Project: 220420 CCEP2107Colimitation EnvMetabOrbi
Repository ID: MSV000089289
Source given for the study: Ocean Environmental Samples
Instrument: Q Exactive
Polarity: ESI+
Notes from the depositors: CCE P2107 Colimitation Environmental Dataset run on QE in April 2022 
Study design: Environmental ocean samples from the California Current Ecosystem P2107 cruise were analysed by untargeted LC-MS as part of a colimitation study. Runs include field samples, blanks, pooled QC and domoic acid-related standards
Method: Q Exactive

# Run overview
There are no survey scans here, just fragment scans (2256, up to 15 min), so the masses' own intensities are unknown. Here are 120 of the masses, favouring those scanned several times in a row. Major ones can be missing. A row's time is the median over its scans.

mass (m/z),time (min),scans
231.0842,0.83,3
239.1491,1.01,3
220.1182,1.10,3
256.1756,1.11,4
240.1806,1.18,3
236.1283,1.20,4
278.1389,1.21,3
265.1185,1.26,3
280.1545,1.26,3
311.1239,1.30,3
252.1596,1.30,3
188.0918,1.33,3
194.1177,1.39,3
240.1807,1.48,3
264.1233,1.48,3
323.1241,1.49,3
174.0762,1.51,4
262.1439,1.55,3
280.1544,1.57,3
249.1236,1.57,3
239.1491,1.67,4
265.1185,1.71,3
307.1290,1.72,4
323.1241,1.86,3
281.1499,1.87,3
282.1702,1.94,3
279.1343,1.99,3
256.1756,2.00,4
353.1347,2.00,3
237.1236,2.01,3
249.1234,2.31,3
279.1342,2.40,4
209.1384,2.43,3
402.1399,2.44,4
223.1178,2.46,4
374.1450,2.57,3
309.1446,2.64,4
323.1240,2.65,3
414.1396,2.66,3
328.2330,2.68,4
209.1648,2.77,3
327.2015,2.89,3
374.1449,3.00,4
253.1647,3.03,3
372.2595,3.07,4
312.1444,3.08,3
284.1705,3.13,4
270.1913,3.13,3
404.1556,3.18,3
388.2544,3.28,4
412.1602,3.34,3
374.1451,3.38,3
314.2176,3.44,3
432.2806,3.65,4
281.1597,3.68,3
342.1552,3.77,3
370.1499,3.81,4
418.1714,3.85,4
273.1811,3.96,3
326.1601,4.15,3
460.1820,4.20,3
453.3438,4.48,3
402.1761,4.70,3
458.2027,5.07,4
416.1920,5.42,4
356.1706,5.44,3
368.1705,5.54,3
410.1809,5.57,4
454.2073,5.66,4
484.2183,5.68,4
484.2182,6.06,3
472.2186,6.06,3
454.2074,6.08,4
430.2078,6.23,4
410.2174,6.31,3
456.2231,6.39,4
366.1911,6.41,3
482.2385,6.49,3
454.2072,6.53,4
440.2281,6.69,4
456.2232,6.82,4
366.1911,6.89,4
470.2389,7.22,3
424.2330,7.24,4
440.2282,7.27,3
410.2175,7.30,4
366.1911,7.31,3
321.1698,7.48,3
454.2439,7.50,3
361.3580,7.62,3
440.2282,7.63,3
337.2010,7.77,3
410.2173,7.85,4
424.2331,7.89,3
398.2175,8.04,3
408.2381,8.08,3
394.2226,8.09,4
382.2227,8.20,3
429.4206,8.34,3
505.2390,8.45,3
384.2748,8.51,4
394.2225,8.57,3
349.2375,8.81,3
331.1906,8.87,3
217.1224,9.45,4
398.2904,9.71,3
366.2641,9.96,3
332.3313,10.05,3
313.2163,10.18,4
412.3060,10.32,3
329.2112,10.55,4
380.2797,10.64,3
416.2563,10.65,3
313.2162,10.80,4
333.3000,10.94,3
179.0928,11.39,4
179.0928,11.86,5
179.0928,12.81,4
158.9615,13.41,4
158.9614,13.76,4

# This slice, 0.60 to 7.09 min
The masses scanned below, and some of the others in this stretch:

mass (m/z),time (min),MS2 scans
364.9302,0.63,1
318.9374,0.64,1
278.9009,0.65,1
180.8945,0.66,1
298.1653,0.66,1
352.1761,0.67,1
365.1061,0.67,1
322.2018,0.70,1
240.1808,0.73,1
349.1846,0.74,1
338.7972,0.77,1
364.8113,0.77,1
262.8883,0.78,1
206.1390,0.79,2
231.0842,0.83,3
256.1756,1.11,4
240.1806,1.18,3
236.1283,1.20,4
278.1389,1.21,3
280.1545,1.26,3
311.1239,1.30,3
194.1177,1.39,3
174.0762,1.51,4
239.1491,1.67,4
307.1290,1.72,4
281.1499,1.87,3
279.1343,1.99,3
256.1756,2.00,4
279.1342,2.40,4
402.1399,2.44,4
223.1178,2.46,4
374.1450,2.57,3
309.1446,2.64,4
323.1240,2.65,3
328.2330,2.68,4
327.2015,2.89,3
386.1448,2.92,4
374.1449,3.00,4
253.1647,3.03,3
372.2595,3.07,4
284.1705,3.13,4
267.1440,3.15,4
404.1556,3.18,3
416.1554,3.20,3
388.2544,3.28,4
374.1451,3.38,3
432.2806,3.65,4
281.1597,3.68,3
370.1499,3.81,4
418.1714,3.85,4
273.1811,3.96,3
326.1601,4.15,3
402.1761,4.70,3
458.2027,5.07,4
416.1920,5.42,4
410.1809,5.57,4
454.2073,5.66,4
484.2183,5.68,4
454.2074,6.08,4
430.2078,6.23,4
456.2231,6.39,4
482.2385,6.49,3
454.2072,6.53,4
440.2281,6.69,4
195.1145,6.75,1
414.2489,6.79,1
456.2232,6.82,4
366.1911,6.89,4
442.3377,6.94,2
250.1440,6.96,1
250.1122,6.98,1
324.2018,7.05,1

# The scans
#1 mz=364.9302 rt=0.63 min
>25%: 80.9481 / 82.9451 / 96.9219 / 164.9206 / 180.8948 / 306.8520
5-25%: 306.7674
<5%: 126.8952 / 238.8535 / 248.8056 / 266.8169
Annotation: Reads as inorganic or metal-containing ion. (p = 0.80)

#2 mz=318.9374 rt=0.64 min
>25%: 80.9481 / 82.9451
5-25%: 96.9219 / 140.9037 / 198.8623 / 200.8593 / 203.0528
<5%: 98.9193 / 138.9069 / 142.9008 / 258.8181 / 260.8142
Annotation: Reads as inorganic or metal-containing ion. (p = 0.80)

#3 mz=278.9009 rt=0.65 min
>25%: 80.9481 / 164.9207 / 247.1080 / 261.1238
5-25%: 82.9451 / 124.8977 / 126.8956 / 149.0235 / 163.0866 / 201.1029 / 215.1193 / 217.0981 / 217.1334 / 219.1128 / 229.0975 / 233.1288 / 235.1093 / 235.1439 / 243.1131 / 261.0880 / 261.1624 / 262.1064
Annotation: Reads as inorganic or metal-containing ion. This scan alone may not settle the call. (p = 0.78)

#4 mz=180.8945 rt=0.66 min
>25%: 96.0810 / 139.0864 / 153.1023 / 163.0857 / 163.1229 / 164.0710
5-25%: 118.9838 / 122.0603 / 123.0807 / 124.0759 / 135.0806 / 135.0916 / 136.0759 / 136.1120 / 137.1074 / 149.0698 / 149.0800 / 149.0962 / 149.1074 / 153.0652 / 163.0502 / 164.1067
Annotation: Not annotated.

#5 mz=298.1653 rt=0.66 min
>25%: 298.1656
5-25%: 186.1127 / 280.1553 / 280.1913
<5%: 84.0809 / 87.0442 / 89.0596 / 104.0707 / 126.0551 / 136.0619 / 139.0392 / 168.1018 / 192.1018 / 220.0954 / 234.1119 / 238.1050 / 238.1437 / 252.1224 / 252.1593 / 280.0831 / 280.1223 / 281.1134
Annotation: Tentative composition C15H24NO5+. (p = 0.75).
Peak assignments: 84.0809 C5H10N+; 87.0442 C4H7O2+; 89.0596 C4H9O2+; 104.0707 C4H10NO2+; 126.0551 C6H8NO2+; 139.0392 C7H7O3+; 168.1018 C9H14NO2+; 186.1127 C9H16NO3+; 192.1018 C11H14NO2+; 234.1119 C13H16NO3+; 238.1437 C13H20NO3+ (loss of C2H4O2); 252.1224 C13H18NO4+ (loss of C2H6O); 252.1593 C14H22NO3+ (loss of CH2O2); 280.1553 C15H22NO4+ (loss of H2O); 298.1656 precursor

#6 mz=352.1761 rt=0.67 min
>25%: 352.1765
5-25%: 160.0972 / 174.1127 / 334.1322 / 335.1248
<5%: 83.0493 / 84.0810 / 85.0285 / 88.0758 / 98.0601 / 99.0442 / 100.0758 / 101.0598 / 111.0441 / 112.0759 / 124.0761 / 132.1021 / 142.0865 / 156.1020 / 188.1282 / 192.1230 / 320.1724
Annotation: By mass alone: 174.1127 C8H16NO3+, 160.0972 C7H14NO3+, 156.1020 C8H14NO2+, 142.0865 C7H12NO2+, 132.1021 C6H14NO2+, 124.0761 C7H10NO+, 112.0759 C6H10NO+, 111.0441 C6H7O2+, 101.0598 C5H9O2+, 100.0758 C5H10NO+, 99.0442 C5H7O2+, 98.0601 C5H8NO+, 88.0758 C4H10NO+, 85.0285 C4H5O2+, 84.0810 C5H10N+, 83.0493 C5H7O+.

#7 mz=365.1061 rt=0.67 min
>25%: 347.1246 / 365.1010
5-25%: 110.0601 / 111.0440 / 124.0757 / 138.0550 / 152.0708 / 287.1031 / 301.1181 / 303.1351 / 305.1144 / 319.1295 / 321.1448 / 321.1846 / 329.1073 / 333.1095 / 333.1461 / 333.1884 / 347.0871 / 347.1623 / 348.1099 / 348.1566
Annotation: Reads as metal adduct ion. (p = 0.51)

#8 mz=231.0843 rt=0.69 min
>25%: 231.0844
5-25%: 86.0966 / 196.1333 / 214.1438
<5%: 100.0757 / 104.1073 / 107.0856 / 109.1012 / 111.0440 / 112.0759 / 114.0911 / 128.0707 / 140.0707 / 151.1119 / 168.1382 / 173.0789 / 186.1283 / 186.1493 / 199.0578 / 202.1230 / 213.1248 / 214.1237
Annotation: By mass alone: 140.0707 C7H10NO2+, 128.0707 C6H10NO2+, 112.0759 C6H10NO+, 111.0440 C6H7O2+, 107.0856 C8H11+, 100.0757 C5H10NO+.

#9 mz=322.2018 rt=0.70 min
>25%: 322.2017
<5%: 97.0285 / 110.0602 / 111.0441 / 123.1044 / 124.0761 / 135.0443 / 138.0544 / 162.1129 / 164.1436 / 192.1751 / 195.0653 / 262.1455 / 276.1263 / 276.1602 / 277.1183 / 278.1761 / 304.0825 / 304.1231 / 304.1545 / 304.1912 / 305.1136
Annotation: Tentative composition C18H28NO4+. This scan alone may not settle the call. (p = 0.76).
Peak assignments: 97.0285 C5H5O2+; 110.0602 C6H8NO+; 111.0441 C6H7O2+; 124.0761 C7H10NO+; 135.0443 C8H7O2+; 138.0544 C7H8NO2+; 162.1129 C7H16NO3+; 164.1436 C11H18N+; 192.1751 C13H22N+; 195.0653 C10H11O4+; 276.1602 C16H22NO3+ (loss of C2H6O); 278.1761 C16H24NO3+ (loss of C2H4O); 304.1912 C18H26NO3+ (loss of H2O); 322.2017 precursor

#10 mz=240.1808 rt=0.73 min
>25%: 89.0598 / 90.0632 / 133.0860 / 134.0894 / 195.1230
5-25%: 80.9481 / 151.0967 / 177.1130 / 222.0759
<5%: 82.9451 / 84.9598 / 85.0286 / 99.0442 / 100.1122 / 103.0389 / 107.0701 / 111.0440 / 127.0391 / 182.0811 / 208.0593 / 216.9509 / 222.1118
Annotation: Likely 3,6,9,12-Tetraoxatetradecan-1-ol, CCOCCOCCOCCOCCO (C10H22O5, [M+NH4]+). (p = 0.73). Likely class: Organooxygen compounds.
Structure candidates for C10H22O5 [M+NH4]+, most likely first: 3,6,9,12-Tetraoxatetradecan-1-ol, CCOCCOCCOCCOCCO 73%; something else 27%
Peak assignments: 89.0598 C4H9O2+; 107.0701 C4H11O3+ (piece *OCCOCCO); 151.0967 C6H15O4+ (piece *OCCOCCOCCO); 177.1130 C8H17O4+; 195.1230 C8H19O5+ (loss of C2H7N)

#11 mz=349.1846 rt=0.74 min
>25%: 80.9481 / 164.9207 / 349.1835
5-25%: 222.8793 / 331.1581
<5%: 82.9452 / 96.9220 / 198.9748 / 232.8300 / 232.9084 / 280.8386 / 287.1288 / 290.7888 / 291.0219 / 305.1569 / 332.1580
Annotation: Tentative composition C14H30NaO8+. This ion alone may not settle the call. Much of the strong signal is not assigned to this ion.

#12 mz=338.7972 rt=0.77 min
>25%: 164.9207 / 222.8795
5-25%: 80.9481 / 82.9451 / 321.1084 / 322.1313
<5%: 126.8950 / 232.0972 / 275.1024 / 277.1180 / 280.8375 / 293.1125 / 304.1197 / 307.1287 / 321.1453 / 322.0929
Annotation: Reads as inorganic or metal-containing ion. (p = 0.80)

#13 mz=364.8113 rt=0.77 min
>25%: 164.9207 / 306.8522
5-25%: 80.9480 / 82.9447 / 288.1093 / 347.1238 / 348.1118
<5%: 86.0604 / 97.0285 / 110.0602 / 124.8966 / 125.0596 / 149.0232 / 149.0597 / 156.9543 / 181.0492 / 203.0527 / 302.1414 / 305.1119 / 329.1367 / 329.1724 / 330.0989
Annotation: Reads as inorganic or metal-containing ion. (p = 0.80)

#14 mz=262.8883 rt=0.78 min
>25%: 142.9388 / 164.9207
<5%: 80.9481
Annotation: Reads as inorganic or metal-containing ion. (p = 0.80)

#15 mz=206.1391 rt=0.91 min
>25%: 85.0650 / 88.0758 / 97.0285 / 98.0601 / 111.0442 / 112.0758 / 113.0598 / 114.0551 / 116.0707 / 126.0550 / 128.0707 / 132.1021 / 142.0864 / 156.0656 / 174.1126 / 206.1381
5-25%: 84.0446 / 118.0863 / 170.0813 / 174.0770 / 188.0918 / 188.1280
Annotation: Ion C9H20NO4+, likely [M+H]+ of C9H19NO4; structure open. (p = 0.73).
Peak assignments: 84.0446 C4H6NO+; 85.0650 C5H9O+; 88.0758 C4H10NO+; 97.0285 C5H5O2+; 98.0601 C5H8NO+; 111.0442 C6H7O2+; 112.0758 C6H10NO+; 113.0598 C6H9O2+; 116.0707 C5H10NO2+ (loss of C4H10O2); 118.0863 C5H12NO2+ (loss of C4H8O2); 126.0550 C6H8NO2+; 128.0707 C6H10NO2+; 132.1021 C6H14NO2+ (loss of C3H6O2); 142.0864 C7H12NO2+; 174.1126 C8H16NO3+ (loss of CH4O); 188.1280 C9H18NO3+ (loss of H2O); 206.1381 precursor

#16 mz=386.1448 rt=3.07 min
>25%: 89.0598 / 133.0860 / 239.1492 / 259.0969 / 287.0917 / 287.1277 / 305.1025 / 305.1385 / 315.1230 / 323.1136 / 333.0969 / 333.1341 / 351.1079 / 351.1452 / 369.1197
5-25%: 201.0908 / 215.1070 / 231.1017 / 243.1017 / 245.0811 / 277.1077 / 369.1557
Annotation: Ion C17H24NO9+, likely [M+NH4]+ of C17H20O9; structure open. (p = 0.98).
Peak assignments: 89.0598 C4H9O2+; 133.0860 C6H13O3+; 201.0908 C13H13O2+; 215.1070 C14H15O2+; 231.1017 C14H15O3+; 243.1017 C15H15O3+; 245.0811 C14H13O4+; 259.0969 C15H15O4+; 277.1077 C15H17O5+; 287.0917 C16H15O5+; 305.1025 C16H17O6+; 323.1136 C16H19O7+ (loss of CH5NO2); 333.0969 C17H17O7+ (loss of 2 H2O + NH3); 351.1079 C17H19O8+ (loss of H2O + NH3)

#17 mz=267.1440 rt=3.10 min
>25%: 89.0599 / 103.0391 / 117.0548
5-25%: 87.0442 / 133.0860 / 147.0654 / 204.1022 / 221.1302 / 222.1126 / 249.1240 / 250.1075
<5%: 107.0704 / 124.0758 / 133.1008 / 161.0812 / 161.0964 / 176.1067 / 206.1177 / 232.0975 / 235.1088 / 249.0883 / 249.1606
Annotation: Ion C11H23O7+, likely [M+H]+ of C11H22O7; structure open. (p = 0.99). Likely class: Carboxylic acids and derivatives.
Peak assignments: 87.0442 C4H7O2+; 89.0599 C4H9O2+; 103.0391 C4H7O3+; 117.0548 C5H9O3+; 133.0860 C6H13O3+; 147.0654 C6H11O4+

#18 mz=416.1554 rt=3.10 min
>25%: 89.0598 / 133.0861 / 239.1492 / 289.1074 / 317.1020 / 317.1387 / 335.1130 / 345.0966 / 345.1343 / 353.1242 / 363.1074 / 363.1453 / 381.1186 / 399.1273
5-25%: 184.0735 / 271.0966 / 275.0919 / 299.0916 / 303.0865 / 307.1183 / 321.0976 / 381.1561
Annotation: Ion formula C18H26NO10+; adduct and structure open. (p = 0.99).
Peak assignments: 89.0598 C4H9O2+; 133.0861 C6H13O3+; 271.0966 C16H15O4+; 275.0919 C15H15O5+; 289.1074 C16H17O5+; 299.0916 C17H15O5+; 303.0865 C16H15O6+; 307.1183 C16H19O6+; 317.1020 C17H17O6+; 321.0976 C16H17O7+; 335.1130 C17H19O7+; 345.0966 C18H17O7+; 353.1242 C17H21O8+ (loss of CH5NO2); 363.1074 C18H19O8+ (loss of 2 H2O + NH3); 381.1186 C18H21O9+ (loss of H2O + NH3)

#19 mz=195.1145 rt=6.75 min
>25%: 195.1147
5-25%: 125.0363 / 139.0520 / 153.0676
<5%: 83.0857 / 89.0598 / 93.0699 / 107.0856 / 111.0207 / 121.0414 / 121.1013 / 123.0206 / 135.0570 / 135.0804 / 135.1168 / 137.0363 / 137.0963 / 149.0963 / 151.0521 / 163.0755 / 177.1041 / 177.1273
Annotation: Tentatively Octylphosphonic acid, CCCCCCCCP(=O)(O)O or a related isomer (C8H19O3P, [M+H]+). (p = 0.63). Likely class: Organic phosphonic acids and derivatives.
Structure candidates for C8H19O3P [M+H]+, most likely first: Octylphosphonic acid, CCCCCCCCP(=O)(O)O 43%; something else 57%
Peak assignments: 83.0857 C6H11+; 93.0699 C7H9+; 107.0856 C8H11+; 111.0207 C2H8O3P+ (loss of C6H12); 123.0206 C3H8O3P+ (loss of C5H12); 125.0363 C3H10O3P+ (loss of C5H10); 137.0363 C4H10O3P+ (loss of C4H10); 139.0520 C4H12O3P+ (loss of C4H8); 151.0521 C5H12O3P+ (loss of C3H8); 153.0676 C5H14O3P+ (loss of C3H6); 195.1147 precursor

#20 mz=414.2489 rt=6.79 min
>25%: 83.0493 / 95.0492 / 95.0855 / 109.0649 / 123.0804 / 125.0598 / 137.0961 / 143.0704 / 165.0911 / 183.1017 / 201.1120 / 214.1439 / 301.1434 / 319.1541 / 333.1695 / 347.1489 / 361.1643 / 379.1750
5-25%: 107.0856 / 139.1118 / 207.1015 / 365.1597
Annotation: Ion C21H36NO7+, likely [M+H]+ of C21H35NO7; structure open. (p = 0.87).
Peak assignments: 83.0493 C5H7O+; 95.0492 C6H7O+; 95.0855 C7H11+; 107.0856 C8H11+; 109.0649 C7H9O+; 123.0804 C8H11O+; 125.0598 C7H9O2+; 137.0961 C9H13O+; 139.1118 C9H15O+; 143.0704 C7H11O3+; 165.0911 C10H13O2+; 183.1017 C10H15O3+; 201.1120 C10H17O4+; 207.1015 C12H15O3+; 214.1439 C11H20NO3+; 301.1434 C18H21O4+; 319.1541 C18H23O5+; 333.1695 C19H25O5+

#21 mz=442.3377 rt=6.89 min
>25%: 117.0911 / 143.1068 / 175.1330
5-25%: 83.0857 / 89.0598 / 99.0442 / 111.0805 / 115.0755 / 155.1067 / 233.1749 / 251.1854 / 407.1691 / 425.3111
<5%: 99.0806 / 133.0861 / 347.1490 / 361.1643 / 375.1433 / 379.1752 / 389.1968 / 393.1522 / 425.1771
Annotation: Likely PPG (7), CC(O)COC(C)COC(C)COC(C)COC(C)COC(C)COC(C)CO (C21H44O8, [M+NH4]+). (p = 0.71). Likely class: Organooxygen compounds.
Structure candidates for C21H44O8 [M+NH4]+, most likely first: PPG (7), CC(O)COC(C)COC(C)COC(C)COC(C)COC(C)COC(C)CO 71%; CC(O)COCC(C)OCC(C)OCC(C)OCC(C)OCC(C)OCC(C)O 4%; something else 25%
Peak assignments: 83.0857 C6H11+; 89.0598 C4H9O2+ (piece *COC(C)CO); 99.0442 C5H7O2+; 99.0806 C6H11O+; 111.0805 C7H11O+; 115.0755 C6H11O2+; 117.0911 C6H13O2+; 133.0861 C6H13O3+; 143.1068 C8H15O2+; 155.1067 C9H15O2+; 175.1330 C9H19O3+; 233.1749 C12H25O4+; 251.1854 C12H27O5+; 425.3111 C21H45O8+ (loss of NH3)

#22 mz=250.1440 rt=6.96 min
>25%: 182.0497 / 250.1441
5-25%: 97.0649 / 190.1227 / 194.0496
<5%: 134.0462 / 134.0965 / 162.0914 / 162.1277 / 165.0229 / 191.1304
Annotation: Ion formula C14H20NO3+; adduct and structure open. This scan alone may not settle the call. Much of the strong signal is not assigned to this ion.

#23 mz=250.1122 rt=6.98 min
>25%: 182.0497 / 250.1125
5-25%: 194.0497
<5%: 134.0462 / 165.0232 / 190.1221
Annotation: Likely N-(3-methylbut-2-enyl)-2-methylsulfanyl-7H-purin-6-amine, CSc1nc(NCC=C(C)C)c2[nH]cnc2n1 (C11H15N5S, [M+H]+). (p = 0.76). Likely class: Imidazopyrimidines.
Structure candidates for C11H15N5S [M+H]+, most likely first: N-(3-methylbut-2-enyl)-2-methylsulfanyl-7H-purin-6-amine, CSc1nc(NCC=C(C)C)c2[nH]cnc2n1 76%; something else 24%
Peak assignments: 182.0497 C6H8N5S+ (piece *Nc1nc(SC)nc2nc[nH]c12); 194.0497 C7H8N5S+ (piece *CNc1nc(SC)nc2nc[nH]c12); 250.1125 precursor

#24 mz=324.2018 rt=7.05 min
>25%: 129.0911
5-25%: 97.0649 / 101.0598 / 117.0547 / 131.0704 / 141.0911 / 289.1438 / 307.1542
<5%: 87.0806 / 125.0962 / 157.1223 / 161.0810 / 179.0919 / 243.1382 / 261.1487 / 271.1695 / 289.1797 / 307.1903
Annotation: Ion C14H30NO7+, likely [M+NH4]+ of C14H26O7; structure open. (p = 0.88).
Peak assignments: 97.0649 C6H9O+; 101.0598 C5H9O2+; 117.0547 C5H9O3+; 129.0911 C7H13O2+; 131.0704 C6H11O3+; 141.0911 C8H13O2+

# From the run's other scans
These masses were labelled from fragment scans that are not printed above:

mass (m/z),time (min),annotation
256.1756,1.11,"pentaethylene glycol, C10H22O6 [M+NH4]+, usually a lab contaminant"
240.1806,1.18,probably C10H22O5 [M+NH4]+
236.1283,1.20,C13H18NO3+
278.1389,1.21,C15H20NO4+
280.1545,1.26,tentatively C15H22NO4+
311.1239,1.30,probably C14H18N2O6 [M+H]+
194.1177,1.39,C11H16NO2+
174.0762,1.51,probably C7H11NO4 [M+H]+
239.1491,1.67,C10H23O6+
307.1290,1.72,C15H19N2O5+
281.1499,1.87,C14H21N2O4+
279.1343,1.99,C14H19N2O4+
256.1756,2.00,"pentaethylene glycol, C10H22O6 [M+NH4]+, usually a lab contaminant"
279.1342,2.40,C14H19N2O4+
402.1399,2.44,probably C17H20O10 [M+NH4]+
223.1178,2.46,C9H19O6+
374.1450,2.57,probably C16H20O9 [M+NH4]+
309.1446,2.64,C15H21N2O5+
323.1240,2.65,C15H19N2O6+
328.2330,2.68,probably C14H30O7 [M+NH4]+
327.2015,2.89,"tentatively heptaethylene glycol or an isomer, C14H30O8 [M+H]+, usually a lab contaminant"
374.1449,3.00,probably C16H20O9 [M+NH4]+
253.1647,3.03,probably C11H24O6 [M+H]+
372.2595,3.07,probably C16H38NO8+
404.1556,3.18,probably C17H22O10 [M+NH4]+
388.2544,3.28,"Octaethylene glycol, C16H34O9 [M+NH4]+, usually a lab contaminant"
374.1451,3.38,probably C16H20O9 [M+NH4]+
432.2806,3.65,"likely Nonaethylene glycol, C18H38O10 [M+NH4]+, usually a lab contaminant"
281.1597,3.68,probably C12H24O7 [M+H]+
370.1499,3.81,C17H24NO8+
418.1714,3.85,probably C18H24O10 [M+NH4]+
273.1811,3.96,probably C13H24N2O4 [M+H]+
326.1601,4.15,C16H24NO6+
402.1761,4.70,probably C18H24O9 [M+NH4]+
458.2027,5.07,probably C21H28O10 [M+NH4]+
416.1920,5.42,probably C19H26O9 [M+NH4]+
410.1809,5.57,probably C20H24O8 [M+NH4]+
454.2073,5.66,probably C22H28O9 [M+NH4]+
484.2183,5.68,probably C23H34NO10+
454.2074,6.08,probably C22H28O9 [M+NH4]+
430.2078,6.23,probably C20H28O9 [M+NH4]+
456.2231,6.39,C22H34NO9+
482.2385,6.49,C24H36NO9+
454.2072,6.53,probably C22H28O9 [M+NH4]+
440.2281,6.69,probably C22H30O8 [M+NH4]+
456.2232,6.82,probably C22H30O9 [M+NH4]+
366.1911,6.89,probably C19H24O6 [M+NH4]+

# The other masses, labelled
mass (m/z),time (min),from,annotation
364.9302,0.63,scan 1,probably an inorganic or metal-containing ion
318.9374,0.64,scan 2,probably an inorganic or metal-containing ion
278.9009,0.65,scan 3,probably an inorganic or metal-containing ion
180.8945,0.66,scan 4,no label
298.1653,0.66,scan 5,tentatively C15H24NO5+
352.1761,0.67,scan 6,no label
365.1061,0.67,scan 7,probably a metal adduct ion
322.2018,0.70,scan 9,tentatively C18H28NO4+
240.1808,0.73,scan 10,"likely 3,6,9,12-Tetraoxatetradecan-1-ol, C10H22O5 [M+NH4]+, usually a lab contaminant"
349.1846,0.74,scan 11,tentatively C14H30NaO8+ (the spectrum may be mixed)
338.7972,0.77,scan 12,probably an inorganic or metal-containing ion
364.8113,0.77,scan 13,probably an inorganic or metal-containing ion
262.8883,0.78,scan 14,probably an inorganic or metal-containing ion
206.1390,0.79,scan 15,probably C9H19NO4 [M+H]+
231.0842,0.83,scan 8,no label
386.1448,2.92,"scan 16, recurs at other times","probably C17H20O9 [M+NH4]+ (perhaps background, or a peak's tail)"
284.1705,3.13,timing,probably [M+NH4]+ of the molecule that gives 267.1440 (C11H22O7)
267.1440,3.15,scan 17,probably C11H22O7 [M+H]+
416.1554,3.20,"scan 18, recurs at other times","C18H26NO10+ (perhaps background, or a peak's tail)"
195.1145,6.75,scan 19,"tentatively Octylphosphonic acid or an isomer, C8H19O3P [M+H]+, usually a lab contaminant"
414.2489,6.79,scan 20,probably C21H35NO7 [M+H]+
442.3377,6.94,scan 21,"likely PPG (7), C21H44O8 [M+NH4]+, usually a lab contaminant"
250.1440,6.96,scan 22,probably C14H20NO3+ (the spectrum may be mixed)
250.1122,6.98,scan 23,"likely N-(3-methylbut-2-enyl)-2-methylsulfanyl-7H-purin-6-amine, C11H15N5S [M+H]+"
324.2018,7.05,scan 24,probably C14H26O7 [M+NH4]+

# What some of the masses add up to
- At 3.15 min, 2 masses probably come from one molecule, C11H22O7: 267.1440 [M+H]+ and 284.1705 [M+NH4]+.